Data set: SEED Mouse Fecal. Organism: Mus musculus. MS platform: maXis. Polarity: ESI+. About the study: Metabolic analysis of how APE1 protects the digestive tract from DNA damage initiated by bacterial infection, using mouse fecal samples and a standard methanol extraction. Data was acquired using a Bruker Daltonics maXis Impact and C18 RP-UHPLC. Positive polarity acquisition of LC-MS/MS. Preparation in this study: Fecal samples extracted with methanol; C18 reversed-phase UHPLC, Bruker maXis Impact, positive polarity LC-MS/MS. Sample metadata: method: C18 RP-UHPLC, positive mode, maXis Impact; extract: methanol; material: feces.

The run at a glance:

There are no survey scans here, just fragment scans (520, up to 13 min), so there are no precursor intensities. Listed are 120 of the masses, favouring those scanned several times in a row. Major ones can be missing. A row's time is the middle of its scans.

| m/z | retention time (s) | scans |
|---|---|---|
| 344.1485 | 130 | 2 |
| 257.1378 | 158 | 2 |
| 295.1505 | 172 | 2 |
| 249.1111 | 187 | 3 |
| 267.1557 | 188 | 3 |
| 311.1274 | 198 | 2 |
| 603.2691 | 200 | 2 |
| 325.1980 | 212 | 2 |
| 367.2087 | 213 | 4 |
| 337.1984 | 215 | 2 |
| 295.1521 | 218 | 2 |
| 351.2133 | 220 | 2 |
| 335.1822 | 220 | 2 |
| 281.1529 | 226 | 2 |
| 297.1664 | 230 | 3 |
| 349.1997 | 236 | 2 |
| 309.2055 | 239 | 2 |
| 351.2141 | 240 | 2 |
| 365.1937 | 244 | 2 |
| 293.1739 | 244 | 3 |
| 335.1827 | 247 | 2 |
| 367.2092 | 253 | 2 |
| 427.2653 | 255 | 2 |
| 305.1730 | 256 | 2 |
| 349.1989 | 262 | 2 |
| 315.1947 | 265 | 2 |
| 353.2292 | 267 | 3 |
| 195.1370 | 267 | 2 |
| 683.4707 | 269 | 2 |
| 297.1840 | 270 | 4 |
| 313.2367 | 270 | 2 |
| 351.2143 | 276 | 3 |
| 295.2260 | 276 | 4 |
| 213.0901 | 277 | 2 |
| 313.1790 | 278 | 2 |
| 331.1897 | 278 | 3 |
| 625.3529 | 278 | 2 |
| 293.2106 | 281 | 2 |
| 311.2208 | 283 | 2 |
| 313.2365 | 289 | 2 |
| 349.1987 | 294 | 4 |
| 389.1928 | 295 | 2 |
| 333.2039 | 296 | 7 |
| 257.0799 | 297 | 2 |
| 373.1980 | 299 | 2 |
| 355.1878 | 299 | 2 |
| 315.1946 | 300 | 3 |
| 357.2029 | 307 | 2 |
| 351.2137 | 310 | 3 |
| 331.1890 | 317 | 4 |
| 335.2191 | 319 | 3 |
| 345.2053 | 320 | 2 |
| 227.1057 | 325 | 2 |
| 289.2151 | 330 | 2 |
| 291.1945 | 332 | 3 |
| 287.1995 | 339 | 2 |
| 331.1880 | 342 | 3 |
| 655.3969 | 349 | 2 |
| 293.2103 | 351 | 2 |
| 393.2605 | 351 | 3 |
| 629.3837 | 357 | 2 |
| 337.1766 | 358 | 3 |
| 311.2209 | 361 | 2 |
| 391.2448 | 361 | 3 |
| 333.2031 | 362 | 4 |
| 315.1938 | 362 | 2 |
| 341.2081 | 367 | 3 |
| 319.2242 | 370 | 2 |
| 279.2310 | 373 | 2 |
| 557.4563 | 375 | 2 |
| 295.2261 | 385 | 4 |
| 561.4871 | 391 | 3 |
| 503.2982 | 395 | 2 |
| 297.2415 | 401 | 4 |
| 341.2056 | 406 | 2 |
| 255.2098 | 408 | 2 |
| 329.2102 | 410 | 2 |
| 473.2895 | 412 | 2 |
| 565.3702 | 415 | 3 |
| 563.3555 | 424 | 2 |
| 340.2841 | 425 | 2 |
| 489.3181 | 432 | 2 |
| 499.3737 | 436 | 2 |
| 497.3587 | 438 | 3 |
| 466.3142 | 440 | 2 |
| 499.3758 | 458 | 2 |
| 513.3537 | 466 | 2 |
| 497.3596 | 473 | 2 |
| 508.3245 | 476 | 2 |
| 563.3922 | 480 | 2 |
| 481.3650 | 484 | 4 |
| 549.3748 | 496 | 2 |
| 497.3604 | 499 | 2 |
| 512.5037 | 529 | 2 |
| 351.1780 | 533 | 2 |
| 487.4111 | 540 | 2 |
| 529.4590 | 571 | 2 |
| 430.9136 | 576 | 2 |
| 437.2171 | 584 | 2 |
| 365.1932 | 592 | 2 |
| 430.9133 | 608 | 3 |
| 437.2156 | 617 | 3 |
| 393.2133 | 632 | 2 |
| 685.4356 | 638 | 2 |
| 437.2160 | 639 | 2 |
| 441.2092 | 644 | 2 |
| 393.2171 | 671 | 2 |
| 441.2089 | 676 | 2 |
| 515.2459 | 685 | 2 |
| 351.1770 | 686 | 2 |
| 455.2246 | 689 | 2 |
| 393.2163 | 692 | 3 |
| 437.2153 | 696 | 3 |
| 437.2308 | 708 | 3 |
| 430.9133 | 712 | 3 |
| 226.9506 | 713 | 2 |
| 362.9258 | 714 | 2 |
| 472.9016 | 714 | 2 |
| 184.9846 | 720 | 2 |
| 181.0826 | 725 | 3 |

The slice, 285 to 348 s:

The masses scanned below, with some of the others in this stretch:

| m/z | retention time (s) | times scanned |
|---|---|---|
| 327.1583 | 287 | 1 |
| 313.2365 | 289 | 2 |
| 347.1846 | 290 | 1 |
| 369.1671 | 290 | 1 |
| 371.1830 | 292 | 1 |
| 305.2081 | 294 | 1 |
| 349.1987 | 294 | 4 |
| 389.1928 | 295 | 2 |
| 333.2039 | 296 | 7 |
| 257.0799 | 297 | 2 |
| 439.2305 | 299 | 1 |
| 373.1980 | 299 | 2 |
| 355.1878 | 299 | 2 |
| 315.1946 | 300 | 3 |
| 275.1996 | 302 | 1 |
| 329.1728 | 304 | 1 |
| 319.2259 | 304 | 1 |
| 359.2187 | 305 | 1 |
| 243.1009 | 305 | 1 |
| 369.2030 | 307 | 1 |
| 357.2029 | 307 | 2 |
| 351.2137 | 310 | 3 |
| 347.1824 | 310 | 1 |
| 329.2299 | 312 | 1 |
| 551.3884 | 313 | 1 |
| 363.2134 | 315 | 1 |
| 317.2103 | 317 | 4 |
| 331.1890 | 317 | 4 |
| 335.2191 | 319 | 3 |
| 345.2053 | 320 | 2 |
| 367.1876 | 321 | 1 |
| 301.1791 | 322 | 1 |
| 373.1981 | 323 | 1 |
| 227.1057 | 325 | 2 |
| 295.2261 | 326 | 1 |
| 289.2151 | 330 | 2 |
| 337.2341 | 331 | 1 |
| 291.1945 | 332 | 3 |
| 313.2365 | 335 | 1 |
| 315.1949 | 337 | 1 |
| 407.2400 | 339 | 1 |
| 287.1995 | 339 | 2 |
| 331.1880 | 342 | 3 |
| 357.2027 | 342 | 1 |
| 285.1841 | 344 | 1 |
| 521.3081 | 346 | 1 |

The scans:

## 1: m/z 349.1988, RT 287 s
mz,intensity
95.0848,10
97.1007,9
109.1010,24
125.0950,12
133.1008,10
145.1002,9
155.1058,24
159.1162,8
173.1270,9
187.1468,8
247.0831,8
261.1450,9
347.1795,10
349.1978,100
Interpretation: Ion formula probably C20H29O5+. Confidence 0.53.
Assigned peaks: 95.0848: C7H11+; 97.1007: C7H13+; 109.1010: C8H13+; 125.0950: C8H13O+; 155.1058: C9H15O2+ (C11H14O3 lost); 159.1162: C12H15+ (C8H14O5 lost); 187.1468: C14H19+ (C6H10O5 lost); 349.1978: precursor

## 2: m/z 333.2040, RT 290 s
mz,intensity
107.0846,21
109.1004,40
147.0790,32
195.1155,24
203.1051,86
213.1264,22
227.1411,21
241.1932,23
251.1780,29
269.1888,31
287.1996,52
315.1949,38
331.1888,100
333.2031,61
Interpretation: Likely formula C20H28O4 ([M+H]+, ion C20H29O4+). Confidence 0.88.
Assigned peaks: 107.0846: C8H11+; 109.1004: C8H13+; 147.0790: C10H11O+ (C10H18O3 lost); 203.1051: C13H15O2+ (C7H14O2 lost); 213.1264: C15H17O+ (C5H12O3 lost); 227.1411: C16H19O+ (C4H10O3 lost); 241.1932: C18H25+ (C2H4O4 lost); 251.1780: C19H23+; 269.1888: C19H25O+ (CH2O2 + H2O lost); 287.1996: C19H27O2+ (CH2O2 lost); 333.2031: precursor

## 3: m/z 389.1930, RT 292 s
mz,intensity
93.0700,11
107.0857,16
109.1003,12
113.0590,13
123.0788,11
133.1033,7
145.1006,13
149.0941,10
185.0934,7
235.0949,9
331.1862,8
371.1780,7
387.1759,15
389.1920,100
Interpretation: Ion formula probably C20H30NaO6+. Confidence 0.69.
Assigned peaks: 93.0700: C7H9+; 107.0857: C8H11+; 109.1003: C8H13+; 113.0590: C6H9O2+; 123.0788: C8H11O+; 185.0934: C11H14NaO+; 235.0949: C13H15O4+ (C7H15NaO2 lost); 331.1862: C18H28NaO4+ (C2H2O2 lost); 389.1920: precursor

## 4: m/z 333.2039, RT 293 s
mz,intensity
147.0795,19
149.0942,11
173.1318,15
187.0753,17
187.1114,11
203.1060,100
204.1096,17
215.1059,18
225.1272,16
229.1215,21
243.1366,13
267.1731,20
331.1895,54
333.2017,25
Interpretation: Likely formula C20H28O4 ([M+H]+, ion C20H29O4+). This scan alone may not settle the call. Confidence 0.76.
Assigned peaks: 147.0795: C10H11O+ (C10H18O3 lost); 149.0942: C10H13O+ (C10H16O3 lost); 173.1318: C13H17+ (C7H12O4 lost); 187.1114: C13H15O+ (C7H14O3 lost); 203.1060: C13H15O2+ (C7H14O2 lost); 215.1059: C14H15O2+ (C6H14O2 lost); 229.1215: C15H17O2+ (C5H12O2 lost); 243.1366: C16H19O2+ (C4H10O2 lost); 267.1731: C19H23O+; 333.2017: precursor

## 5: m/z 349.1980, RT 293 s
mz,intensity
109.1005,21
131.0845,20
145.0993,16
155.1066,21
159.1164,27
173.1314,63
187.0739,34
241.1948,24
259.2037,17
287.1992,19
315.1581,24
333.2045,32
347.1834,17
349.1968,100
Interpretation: Low-mass fragments fit 173.1314 C13H17+, 159.1164 C12H15+, 131.0845 C10H11+, 109.1005 C8H13+.

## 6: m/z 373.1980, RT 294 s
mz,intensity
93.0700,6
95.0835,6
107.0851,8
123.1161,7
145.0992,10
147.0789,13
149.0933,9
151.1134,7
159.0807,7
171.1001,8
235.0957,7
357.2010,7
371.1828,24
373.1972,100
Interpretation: Ion formula probably C20H30NaO5+. Confidence 0.66.
Assigned peaks: 93.0700: C7H9+; 107.0851: C8H11+; 123.1161: C9H15+; 147.0789: C10H11O+; 149.0933: C8H14NaO+; 171.1001: C9H15O3+; 235.0957: C13H15O4+ (C7H15NaO lost); 373.1972: precursor

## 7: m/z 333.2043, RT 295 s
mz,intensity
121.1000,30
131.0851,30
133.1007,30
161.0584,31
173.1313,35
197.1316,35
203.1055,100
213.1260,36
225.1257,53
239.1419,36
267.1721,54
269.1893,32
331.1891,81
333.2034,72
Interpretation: Likely formula C20H28O4 ([M+H]+, ion C20H29O4+). This scan alone may not settle the call. Confidence 0.77.
Assigned peaks: 131.0851: C10H11+; 161.0584: C10H9O2+ (C10H20O2 lost); 173.1313: C13H17+ (C7H12O4 lost); 197.1316: C15H17+ (C5H12O4 lost); 203.1055: C13H15O2+ (C7H14O2 lost); 213.1260: C15H17O+ (C5H12O3 lost); 239.1419: C17H19O+; 267.1721: C19H23O+; 269.1893: C19H25O+ (CH2O2 + H2O lost); 333.2034: precursor

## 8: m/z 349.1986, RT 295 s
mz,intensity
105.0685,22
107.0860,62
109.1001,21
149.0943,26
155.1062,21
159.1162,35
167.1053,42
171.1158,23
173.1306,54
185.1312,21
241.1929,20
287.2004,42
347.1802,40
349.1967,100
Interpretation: Low-mass fragments fit 171.1158 C13H15+, 159.1162 C12H15+, 155.1062 C9H15O2+, 109.1001 C8H13+.

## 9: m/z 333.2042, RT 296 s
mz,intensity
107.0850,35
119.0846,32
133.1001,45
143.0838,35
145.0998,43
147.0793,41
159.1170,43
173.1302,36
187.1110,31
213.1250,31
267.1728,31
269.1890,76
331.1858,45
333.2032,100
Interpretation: Likely formula C20H28O4 ([M+H]+, ion C20H29O4+). Confidence 0.82.
Assigned peaks: 107.0850: C8H11+; 119.0846: C9H11+; 143.0838: C11H11+ (C9H18O4 lost); 147.0793: C10H11O+ (C10H18O3 lost); 187.1110: C13H15O+ (C7H14O3 lost); 267.1728: C19H23O+; 269.1890: C19H25O+ (CH2O2 + H2O lost); 333.2032: precursor

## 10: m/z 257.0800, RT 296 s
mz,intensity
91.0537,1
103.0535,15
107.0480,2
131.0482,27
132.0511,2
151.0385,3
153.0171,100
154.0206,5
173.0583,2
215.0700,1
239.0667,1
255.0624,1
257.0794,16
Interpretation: [M+H]+ of Pinocembrin (C15H12O4); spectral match. c1c(O)cc(O)c2c1OC(c1ccccc1)CC2=O No standard was run, so an isomer is possible.
Assigned peaks: 91.0537: C7H7+ benzyl/tropylium; 103.0535: C8H7+ (C7H6O4 lost); 107.0480: C7H7O+ (C8H6O3 lost); 131.0482: C9H7O+ (C6H6O3 lost); 151.0385: C8H7O3+ (C7H6O lost); 153.0171: C7H5O4+ (C8H8 lost); 173.0583: C11H9O2+ (C4H4O2 lost); 257.0794: precursor

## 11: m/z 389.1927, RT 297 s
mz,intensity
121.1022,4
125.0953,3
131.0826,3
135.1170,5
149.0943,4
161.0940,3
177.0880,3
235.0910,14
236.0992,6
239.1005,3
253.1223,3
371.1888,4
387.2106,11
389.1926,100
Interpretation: Ion formula probably C20H30NaO6+.

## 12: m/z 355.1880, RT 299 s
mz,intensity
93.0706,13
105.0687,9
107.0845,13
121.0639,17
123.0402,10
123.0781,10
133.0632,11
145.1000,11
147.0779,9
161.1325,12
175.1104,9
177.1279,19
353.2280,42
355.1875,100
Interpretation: Ion formula probably C20H28NaO4+. Another ion of the same compound would help confirm this. Confidence 0.78.
Assigned peaks: 105.0687: C8H9+; 107.0845: C8H11+; 121.0639: C8H9O+; 123.0781: C6H12NaO+; 133.0632: C9H9O+; 147.0779: C8H12NaO+; 161.1325: C12H17+ (C8H11NaO4 lost); 175.1104: C12H15O+ (C8H13NaO3 lost); 355.1875: precursor

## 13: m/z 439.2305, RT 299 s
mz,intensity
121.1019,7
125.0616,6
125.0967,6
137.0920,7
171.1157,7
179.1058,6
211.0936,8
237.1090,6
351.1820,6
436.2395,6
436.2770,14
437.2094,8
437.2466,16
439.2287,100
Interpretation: Low-mass fragments fit 171.1157 C13H15+.

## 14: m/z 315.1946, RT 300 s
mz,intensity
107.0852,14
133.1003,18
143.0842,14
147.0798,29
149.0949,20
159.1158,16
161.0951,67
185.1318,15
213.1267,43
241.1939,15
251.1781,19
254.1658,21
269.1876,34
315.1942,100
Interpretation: The ion is C20H27O3+. Confidence 1.00. Class: Prenol lipids.
Assigned peaks: 107.0852: C8H11+; 143.0842: C11H11+ (C9H16O3 lost); 147.0798: C10H11O+ (C10H16O2 lost); 149.0949: C10H13O+ (C10H14O2 lost); 159.1158: C12H15+ (C8H12O3 lost); 161.0951: C11H13O+ (C9H14O2 lost); 185.1318: C14H17+ (C6H10O3 lost); 213.1267: C15H17O+ (C5H10O2 lost); 241.1939: C18H25+ (C2H2O3 lost); 251.1781: C19H23+ (CH2O2 + H2O lost); 254.1658: C18H22O+•; 269.1876: C19H25O+ (CH2O2 lost); 315.1942: precursor

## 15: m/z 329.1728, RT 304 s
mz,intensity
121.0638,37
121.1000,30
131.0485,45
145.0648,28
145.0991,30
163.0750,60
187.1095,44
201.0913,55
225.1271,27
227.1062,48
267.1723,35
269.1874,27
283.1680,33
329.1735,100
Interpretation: Ion formula probably C20H25O4+. Confidence 0.89.
Assigned peaks: 121.0638: C8H9O+; 131.0485: C9H7O+ (C11H18O3 lost); 145.0648: C10H9O+ (C10H16O3 lost); 163.0750: C10H11O2+ (C10H14O2 lost); 227.1062: C15H15O2+ (C5H10O2 lost); 267.1723: C19H23O+ (CH2O3 lost); 283.1680: C19H23O2+ (CH2O2 lost); 329.1735: precursor

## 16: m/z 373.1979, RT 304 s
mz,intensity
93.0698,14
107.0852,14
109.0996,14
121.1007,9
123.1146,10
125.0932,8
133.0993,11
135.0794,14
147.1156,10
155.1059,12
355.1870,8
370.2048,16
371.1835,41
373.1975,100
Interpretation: Likely formula C20H30O5 ([M+Na]+, ion C20H30NaO5+). Confidence 0.73.
Structure candidates for C20H30O5 [M+Na]+, most likely first: Andrographolide, C=C1CCC2C(C)(CO)C(O)CCC2(C)C1CC=C1C(=O)OCC1O 46%; CC1(C)CCCC2(C)C1CCC1(CO)OC(C3=CC(=O)OC3O)CC12 4%; none of these 50%
Assigned peaks: 93.0698: C7H9+; 107.0852: C8H11+; 109.0996: C8H13+; 125.0932: C6H14NaO+; 135.0794: C9H11O+; 147.1156: C11H15+; 155.1059: C9H15O2+; 355.1870: C20H28NaO4+ (H2O lost); 373.1975: precursor

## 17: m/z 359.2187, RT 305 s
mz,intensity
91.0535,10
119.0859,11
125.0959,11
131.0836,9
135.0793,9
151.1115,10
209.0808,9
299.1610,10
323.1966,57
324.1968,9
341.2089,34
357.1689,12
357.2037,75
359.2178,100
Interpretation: Ion formula probably C20H32NaO4+.

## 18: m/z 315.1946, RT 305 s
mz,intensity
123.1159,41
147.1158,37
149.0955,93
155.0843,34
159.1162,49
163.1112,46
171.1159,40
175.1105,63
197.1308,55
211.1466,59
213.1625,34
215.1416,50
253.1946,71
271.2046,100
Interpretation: The ion is C20H27O3+. Confidence 0.99.
Assigned peaks: 123.1159: C9H15+ (C11H12O3 lost); 147.1158: C11H15+ (C9H12O3 lost); 149.0955: C10H13O+ (C10H14O2 lost); 155.0843: C12H11+ (C8H16O3 lost); 159.1162: C12H15+ (C8H12O3 lost); 163.1112: C11H15O+ (C9H12O2 lost); 171.1159: C13H15+ (C7H12O3 lost); 175.1105: C12H15O+ (C8H12O2 lost); 197.1308: C15H17+ (C5H10O3 lost); 211.1466: C16H19+ (C4H8O3 lost); 213.1625: C16H21+ (C4H6O3 lost); 215.1416: C15H19O+ (C5H8O2 lost); 253.1946: C19H25+ (CH2O3 lost); 271.2046: C19H27O+ (CO2 lost)

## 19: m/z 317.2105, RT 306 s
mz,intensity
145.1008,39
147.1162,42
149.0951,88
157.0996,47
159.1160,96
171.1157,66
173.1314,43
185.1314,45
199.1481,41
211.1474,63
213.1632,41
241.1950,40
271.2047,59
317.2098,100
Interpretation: The ion is C20H29O3+. Confidence 1.00.
Assigned peaks: 147.1162: C11H15+ (C9H14O3 lost); 149.0951: C10H13O+ (C10H16O2 lost); 157.0996: C12H13+ (C8H16O3 lost); 159.1160: C12H15+ (C8H14O3 lost); 171.1157: C13H15+ (C7H14O3 lost); 173.1314: C13H17+ (C7H12O3 lost); 185.1314: C14H17+ (C6H12O3 lost); 211.1474: C16H19+ (C4H10O3 lost); 213.1632: C16H21+ (C4H8O3 lost); 271.2047: C19H27O+ (CH2O2 lost); 317.2098: precursor

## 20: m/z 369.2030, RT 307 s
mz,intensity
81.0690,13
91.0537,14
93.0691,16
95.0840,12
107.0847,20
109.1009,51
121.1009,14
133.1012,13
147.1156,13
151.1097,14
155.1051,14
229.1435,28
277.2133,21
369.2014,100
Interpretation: Ion formula probably C21H30NaO4+. Confidence 0.84.
Structure candidates for C21H30O4 [M+Na]+, most likely first: Corticosterone, CC12CCC(=O)C=C1CCC1C2C(O)CC2(C)C(C(=O)CO)CCC12 8%; 21-Deoxycortisol, CC(=O)C1(O)CCC2C3CCC4=CC(=O)CCC4(C)C3C(O)CC21C 4%; none of these 88%
Assigned peaks: 81.0690: C6H9+; 91.0537: C7H7+; 93.0691: C7H9+; 95.0840: C7H11+; 107.0847: C8H11+; 109.1009: C8H13+; 147.1156: C11H15+; 155.1051: C9H15O2+; 369.2014: precursor

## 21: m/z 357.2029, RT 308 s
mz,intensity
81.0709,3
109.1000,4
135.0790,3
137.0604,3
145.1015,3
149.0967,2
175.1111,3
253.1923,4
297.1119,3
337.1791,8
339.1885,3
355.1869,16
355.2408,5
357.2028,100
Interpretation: Likely formula C20H30O4 ([M+Na]+, ion C20H30NaO4+).

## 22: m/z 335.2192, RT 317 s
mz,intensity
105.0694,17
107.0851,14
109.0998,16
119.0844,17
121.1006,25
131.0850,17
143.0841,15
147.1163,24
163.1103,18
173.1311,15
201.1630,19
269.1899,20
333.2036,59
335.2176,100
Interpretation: Formula C20H30O4 ([M+H]+), rings plus double bonds: 6. No structure assigned.
Assigned peaks: 105.0694: C8H9+; 107.0851: C8H11+; 109.0998: C8H13+; 119.0844: C9H11+; 131.0850: C10H11+; 143.0841: C11H11+ (C9H20O4 lost); 147.1163: C11H15+ (C9H16O4 lost); 163.1103: C11H15O+ (C9H16O3 lost); 173.1311: C13H17+ (C7H14O4 lost); 201.1630: C15H21+ (C5H10O4 lost); 335.2176: precursor

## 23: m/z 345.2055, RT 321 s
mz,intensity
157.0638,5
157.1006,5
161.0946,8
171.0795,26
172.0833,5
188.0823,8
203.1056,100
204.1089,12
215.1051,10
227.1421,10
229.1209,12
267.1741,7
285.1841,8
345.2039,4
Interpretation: Likely formula C21H28O4 ([M+H]+, ion C21H29O4+). Confidence 0.95.
Structure candidates for C21H28O4 [M+H]+, most likely first: Methyl 15-hydroxy-7-oxodehydroabietate, COC(=O)C1(C)CCCC2(C)c3ccc(C(C)(C)O)cc3C(=O)CC12 38%; COC(=O)C1(C)CCCC2(C)c3cc(OC)c(C(C)=O)cc3CCC12 27%; COC(=O)C1(C)CCCC2(C)c3cc(O)c(C(C)C)cc3C(=O)CC12 5%; none of these 30%
Assigned peaks: 157.0638: C11H9O+ (C10H20O3 lost); 157.1006: C12H13+ (C9H16O4 lost); 161.0946: C11H13O+ (C10H16O3 lost); 171.0795: C12H11O+ (C9H18O3 lost); 203.1056: C13H15O2+ (C8H14O2 lost); 215.1051: C14H15O2+ (C7H14O2 lost); 227.1421: C16H19O+ (C5H10O3 lost); 229.1209: C15H17O2+ (C6H12O2 lost); 285.1841: C19H25O2+ (C2H4O2 lost); 345.2039: precursor

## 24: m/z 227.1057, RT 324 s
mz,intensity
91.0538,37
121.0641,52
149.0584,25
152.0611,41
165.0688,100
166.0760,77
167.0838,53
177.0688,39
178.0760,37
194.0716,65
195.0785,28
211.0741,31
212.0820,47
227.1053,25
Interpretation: The ion is C15H15O2+. Confidence 1.00.
Assigned peaks: 91.0538: C7H7+ (C8H8O2 lost); 121.0641: C8H9O+ (C7H6O lost); 149.0584: C9H9O2+ (C6H6 lost); 152.0611: C12H8+•; 165.0688: C13H9+ (C2H6O2 lost); 166.0760: C13H10+•; 167.0838: C13H11+ (C2H4O2 lost); 177.0688: C14H9+; 178.0760: C14H10+•; 194.0716: C14H10O+•; 195.0785: C14H11O+ (CH4O lost); 211.0741: C14H11O2+ (CH4 lost); 212.0820: C14H12O2+•; 227.1053: precursor

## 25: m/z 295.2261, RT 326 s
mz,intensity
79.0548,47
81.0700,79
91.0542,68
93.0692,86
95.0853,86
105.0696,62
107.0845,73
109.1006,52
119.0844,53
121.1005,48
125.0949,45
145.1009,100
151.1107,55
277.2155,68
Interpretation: The ion is C18H31O3+. Confidence 1.00.
Assigned peaks: 81.0700: C6H9+; 91.0542: C7H7+; 93.0692: C7H9+; 95.0853: C7H11+; 105.0696: C8H9+ (C10H22O3 lost); 107.0845: C8H11+ (C10H20O3 lost); 109.1006: C8H13+ (C10H18O3 lost); 119.0844: C9H11+ (C9H20O3 lost); 125.0949: C8H13O+ (C10H18O2 lost); 151.1107: C10H15O+ (C8H16O2 lost); 277.2155: C18H29O2+ (H2O lost)

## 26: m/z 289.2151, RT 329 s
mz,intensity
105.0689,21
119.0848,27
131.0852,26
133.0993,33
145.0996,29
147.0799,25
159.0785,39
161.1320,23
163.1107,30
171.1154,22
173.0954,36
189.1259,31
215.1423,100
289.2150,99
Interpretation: The ion is C19H29O2+. Confidence 1.00.
Assigned peaks: 105.0689: C8H9+ (C11H20O2 lost); 119.0848: C9H11+ (C10H18O2 lost); 131.0852: C10H11+ (C9H18O2 lost); 147.0799: C10H11O+ (C9H18O lost); 159.0785: C11H11O+ (C8H18O lost); 161.1320: C12H17+ (C7H12O2 lost); 163.1107: C11H15O+ (C8H14O lost); 171.1154: C13H15+ (C6H14O2 lost); 173.0954: C12H13O+ (C7H16O lost); 189.1259: C13H17O+ (C6H12O lost); 215.1423: C15H19O+ (C4H10O lost); 289.2150: precursor

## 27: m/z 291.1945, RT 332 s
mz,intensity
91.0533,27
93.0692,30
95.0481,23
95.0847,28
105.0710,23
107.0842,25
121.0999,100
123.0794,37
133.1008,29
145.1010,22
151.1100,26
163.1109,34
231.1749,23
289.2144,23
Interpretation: The ion is C18H27O3+. Confidence 1.00.
Assigned peaks: 91.0533: C7H7+; 93.0692: C7H9+ (C11H18O3 lost); 95.0481: C6H7O+ (C12H20O2 lost); 95.0847: C7H11+ (C11H16O3 lost); 107.0842: C8H11+ (C10H16O3 lost); 123.0794: C8H11O+ (C10H16O2 lost); 151.1100: C10H15O+ (C8H12O2 lost); 163.1109: C11H15O+ (C7H12O2 lost)

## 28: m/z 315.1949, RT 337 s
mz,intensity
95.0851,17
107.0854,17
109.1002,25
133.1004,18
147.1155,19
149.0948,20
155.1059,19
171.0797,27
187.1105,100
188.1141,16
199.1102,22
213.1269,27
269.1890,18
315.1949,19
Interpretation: The ion is C20H27O3+. Confidence 1.00. Class: Prenol lipids.
Assigned peaks: 95.0851: C7H11+; 107.0854: C8H11+; 109.1002: C8H13+; 147.1155: C11H15+ (C9H12O3 lost); 149.0948: C10H13O+ (C10H14O2 lost); 155.1059: C9H15O2+ (C11H12O lost); 171.0797: C12H11O+ (C8H16O2 lost); 187.1105: C13H15O+ (C7H12O2 lost); 199.1102: C14H15O+ (C6H12O2 lost); 213.1269: C15H17O+ (C5H10O2 lost); 269.1890: C19H25O+ (CH2O2 lost); 315.1949: precursor

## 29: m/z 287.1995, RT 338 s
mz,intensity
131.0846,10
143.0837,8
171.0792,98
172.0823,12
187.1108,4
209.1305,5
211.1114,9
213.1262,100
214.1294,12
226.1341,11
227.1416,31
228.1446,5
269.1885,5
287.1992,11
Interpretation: Likely formula C19H26O2 ([M+H]+, ion C19H27O2+). Confidence 0.86.
Structure candidates for C19H26O2 [M+H]+, most likely first: 1,12-dihydroxy-20-norabieta-5(10),8,11,13-tetraene, CC(C)c1cc2c(cc1O)C1=C(CC2)C(C)(C)CCC1O 6%; COc1cc2c(cc1C(C)C)C=C1C(C)(O)CCCC12C 5%; none of these 89%
Assigned peaks: 131.0846: C10H11+ (C9H16O2 lost); 143.0837: C11H11+ (C8H16O2 lost); 171.0792: C12H11O+ (C7H16O lost); 209.1305: C16H17+; 213.1262: C15H17O+ (C4H10O lost); 226.1341: C16H18O+•; 227.1416: C16H19O+ (C3H8O lost); 269.1885: C19H25O+ (H2O lost); 287.1992: precursor

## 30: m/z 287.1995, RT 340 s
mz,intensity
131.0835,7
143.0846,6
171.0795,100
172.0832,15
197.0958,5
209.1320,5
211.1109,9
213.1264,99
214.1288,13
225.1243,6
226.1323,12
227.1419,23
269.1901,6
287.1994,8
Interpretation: Likely formula C19H26O2 ([M+H]+, ion C19H27O2+). Confidence 0.85.
Structure candidates for C19H26O2 [M+H]+, most likely first: 1,12-dihydroxy-20-norabieta-5(10),8,11,13-tetraene, CC(C)c1cc2c(cc1O)C1=C(CC2)C(C)(C)CCC1O 6%; COc1cc2c(cc1C(C)C)C=C1C(C)(O)CCCC12C 5%; none of these 89%
Assigned peaks: 143.0846: C11H11+ (C8H16O2 lost); 171.0795: C12H11O+ (C7H16O lost); 209.1320: C16H17+; 213.1264: C15H17O+ (C4H10O lost); 227.1419: C16H19O+ (C3H8O lost); 287.1994: precursor

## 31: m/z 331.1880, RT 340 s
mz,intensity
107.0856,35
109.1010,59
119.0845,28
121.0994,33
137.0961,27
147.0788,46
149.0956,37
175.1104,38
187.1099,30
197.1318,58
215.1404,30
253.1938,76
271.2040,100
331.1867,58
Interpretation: The ion is C20H27O4+. Confidence 1.00.
Assigned peaks: 107.0856: C8H11+; 109.1010: C8H13+; 119.0845: C9H11+; 137.0961: C9H13O+ (C11H14O3 lost); 147.0788: C10H11O+ (C10H16O3 lost); 149.0956: C10H13O+ (C10H14O3 lost); 175.1104: C12H15O+ (C8H12O3 lost); 187.1099: C13H15O+ (C7H12O3 lost); 197.1318: C15H17+ (C5H10O4 lost); 253.1938: C19H25+ (CH2O4 lost); 331.1867: precursor

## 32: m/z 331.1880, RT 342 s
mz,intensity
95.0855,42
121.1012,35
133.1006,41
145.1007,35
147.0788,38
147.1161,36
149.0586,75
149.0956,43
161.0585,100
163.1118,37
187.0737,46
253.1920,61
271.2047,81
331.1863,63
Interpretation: Level 3: related to the [M+H-H2O]+ ion of 7-hydroxy-1,4a-dimethyl-9-oxo-7-propan-2-yl-2,3,4,4b,5,6,10,10a-octahydrophenanthrene-1-carboxylic acid, CC(C)C1(O)C=C2C(=O)CC3C(C)(C(=O)O)CCCC3(C)C2CC1, with +O -H2 (+13.9793 Da). That gives C20H27O4+. The formula is firmer than the structure.
Assigned peaks: 95.0855: C7H11+; 147.0788: C10H11O+ (C10H16O3 lost); 147.1161: C11H15+ (C9H12O4 lost); 149.0956: C10H13O+ (C10H14O3 lost); 161.0585: C10H9O2+ (C10H18O2 lost); 187.0737: C12H11O2+ (C8H16O2 lost); 331.1863: precursor

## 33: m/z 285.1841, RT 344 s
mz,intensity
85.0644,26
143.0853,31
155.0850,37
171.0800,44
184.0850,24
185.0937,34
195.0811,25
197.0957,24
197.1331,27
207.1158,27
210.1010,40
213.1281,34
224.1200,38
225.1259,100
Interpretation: Likely formula C19H24O2 ([M+H]+, ion C19H25O2+).

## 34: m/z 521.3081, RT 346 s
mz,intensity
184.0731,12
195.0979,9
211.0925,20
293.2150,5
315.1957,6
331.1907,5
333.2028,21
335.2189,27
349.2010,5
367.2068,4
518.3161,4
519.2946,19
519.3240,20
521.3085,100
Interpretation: No confident match or formula.

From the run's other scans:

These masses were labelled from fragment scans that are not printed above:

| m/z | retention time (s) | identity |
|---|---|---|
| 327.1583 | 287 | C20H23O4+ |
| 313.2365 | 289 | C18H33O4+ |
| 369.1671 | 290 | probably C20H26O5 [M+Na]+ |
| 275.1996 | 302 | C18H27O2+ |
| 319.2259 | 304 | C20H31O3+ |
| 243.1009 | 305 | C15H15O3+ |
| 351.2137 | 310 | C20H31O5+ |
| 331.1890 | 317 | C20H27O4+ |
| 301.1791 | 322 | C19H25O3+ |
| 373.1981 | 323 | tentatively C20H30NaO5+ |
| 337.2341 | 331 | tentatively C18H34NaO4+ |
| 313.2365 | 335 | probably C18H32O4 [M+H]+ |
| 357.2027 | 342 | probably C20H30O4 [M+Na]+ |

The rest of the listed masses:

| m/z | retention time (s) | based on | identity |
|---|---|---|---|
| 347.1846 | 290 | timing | probably [M+H]+ of the molecule that gives 369.1671 (C20H26O5) |
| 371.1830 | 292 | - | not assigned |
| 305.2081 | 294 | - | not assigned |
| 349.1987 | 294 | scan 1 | tentatively C20H29O5+ |
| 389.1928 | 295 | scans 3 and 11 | tentatively C20H30NaO6+ |
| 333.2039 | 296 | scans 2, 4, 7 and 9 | probably C20H28O4 [M+H]+ |
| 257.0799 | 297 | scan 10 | putatively Pinocembrin, C15H12O4 [M+H]+ |
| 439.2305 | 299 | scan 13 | not assigned |
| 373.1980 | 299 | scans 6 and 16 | probably C20H30O5 [M+Na]+ |
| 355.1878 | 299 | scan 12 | tentatively C20H28NaO4+ |
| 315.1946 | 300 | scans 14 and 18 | C20H27O3+ |
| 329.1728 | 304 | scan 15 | tentatively C20H25O4+ |
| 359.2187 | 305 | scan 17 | tentatively C20H32NaO4+ |
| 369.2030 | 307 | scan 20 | tentatively C21H30NaO4+ |
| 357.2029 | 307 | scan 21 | probably C20H30O4 [M+Na]+ |
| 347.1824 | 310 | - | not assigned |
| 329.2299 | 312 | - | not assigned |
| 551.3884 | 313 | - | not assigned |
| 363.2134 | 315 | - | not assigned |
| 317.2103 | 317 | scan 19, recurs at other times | C20H29O3+ (perhaps background, or a peak's tail) |
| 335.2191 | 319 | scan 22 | probably C20H30O4 [M+H]+ |
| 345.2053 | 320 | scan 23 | probably C21H28O4 [M+H]+ |
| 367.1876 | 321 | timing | probably [M+Na]+ of the molecule that gives 345.2053 (C21H28O4) |
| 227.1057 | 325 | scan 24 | C15H15O2+ |
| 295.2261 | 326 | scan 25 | C18H31O3+ |
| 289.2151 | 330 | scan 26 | C19H29O2+ |
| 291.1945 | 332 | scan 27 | C18H27O3+ |
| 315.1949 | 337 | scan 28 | C20H27O3+ |
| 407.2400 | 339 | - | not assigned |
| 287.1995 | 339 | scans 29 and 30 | probably C19H26O2 [M+H]+ |
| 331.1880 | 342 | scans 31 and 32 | C20H27O4+ |
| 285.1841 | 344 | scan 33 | probably C19H24O2 [M+H]+ |
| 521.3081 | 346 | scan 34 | not assigned |

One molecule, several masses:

- At 290 s, 2 masses probably come from one molecule, C20H26O5: 369.1671 [M+Na]+ and 347.1846 [M+H]+.
- At 320 s, 2 masses probably come from one molecule, C21H28O4: 345.2053 [M+H]+ and 367.1876 [M+Na]+.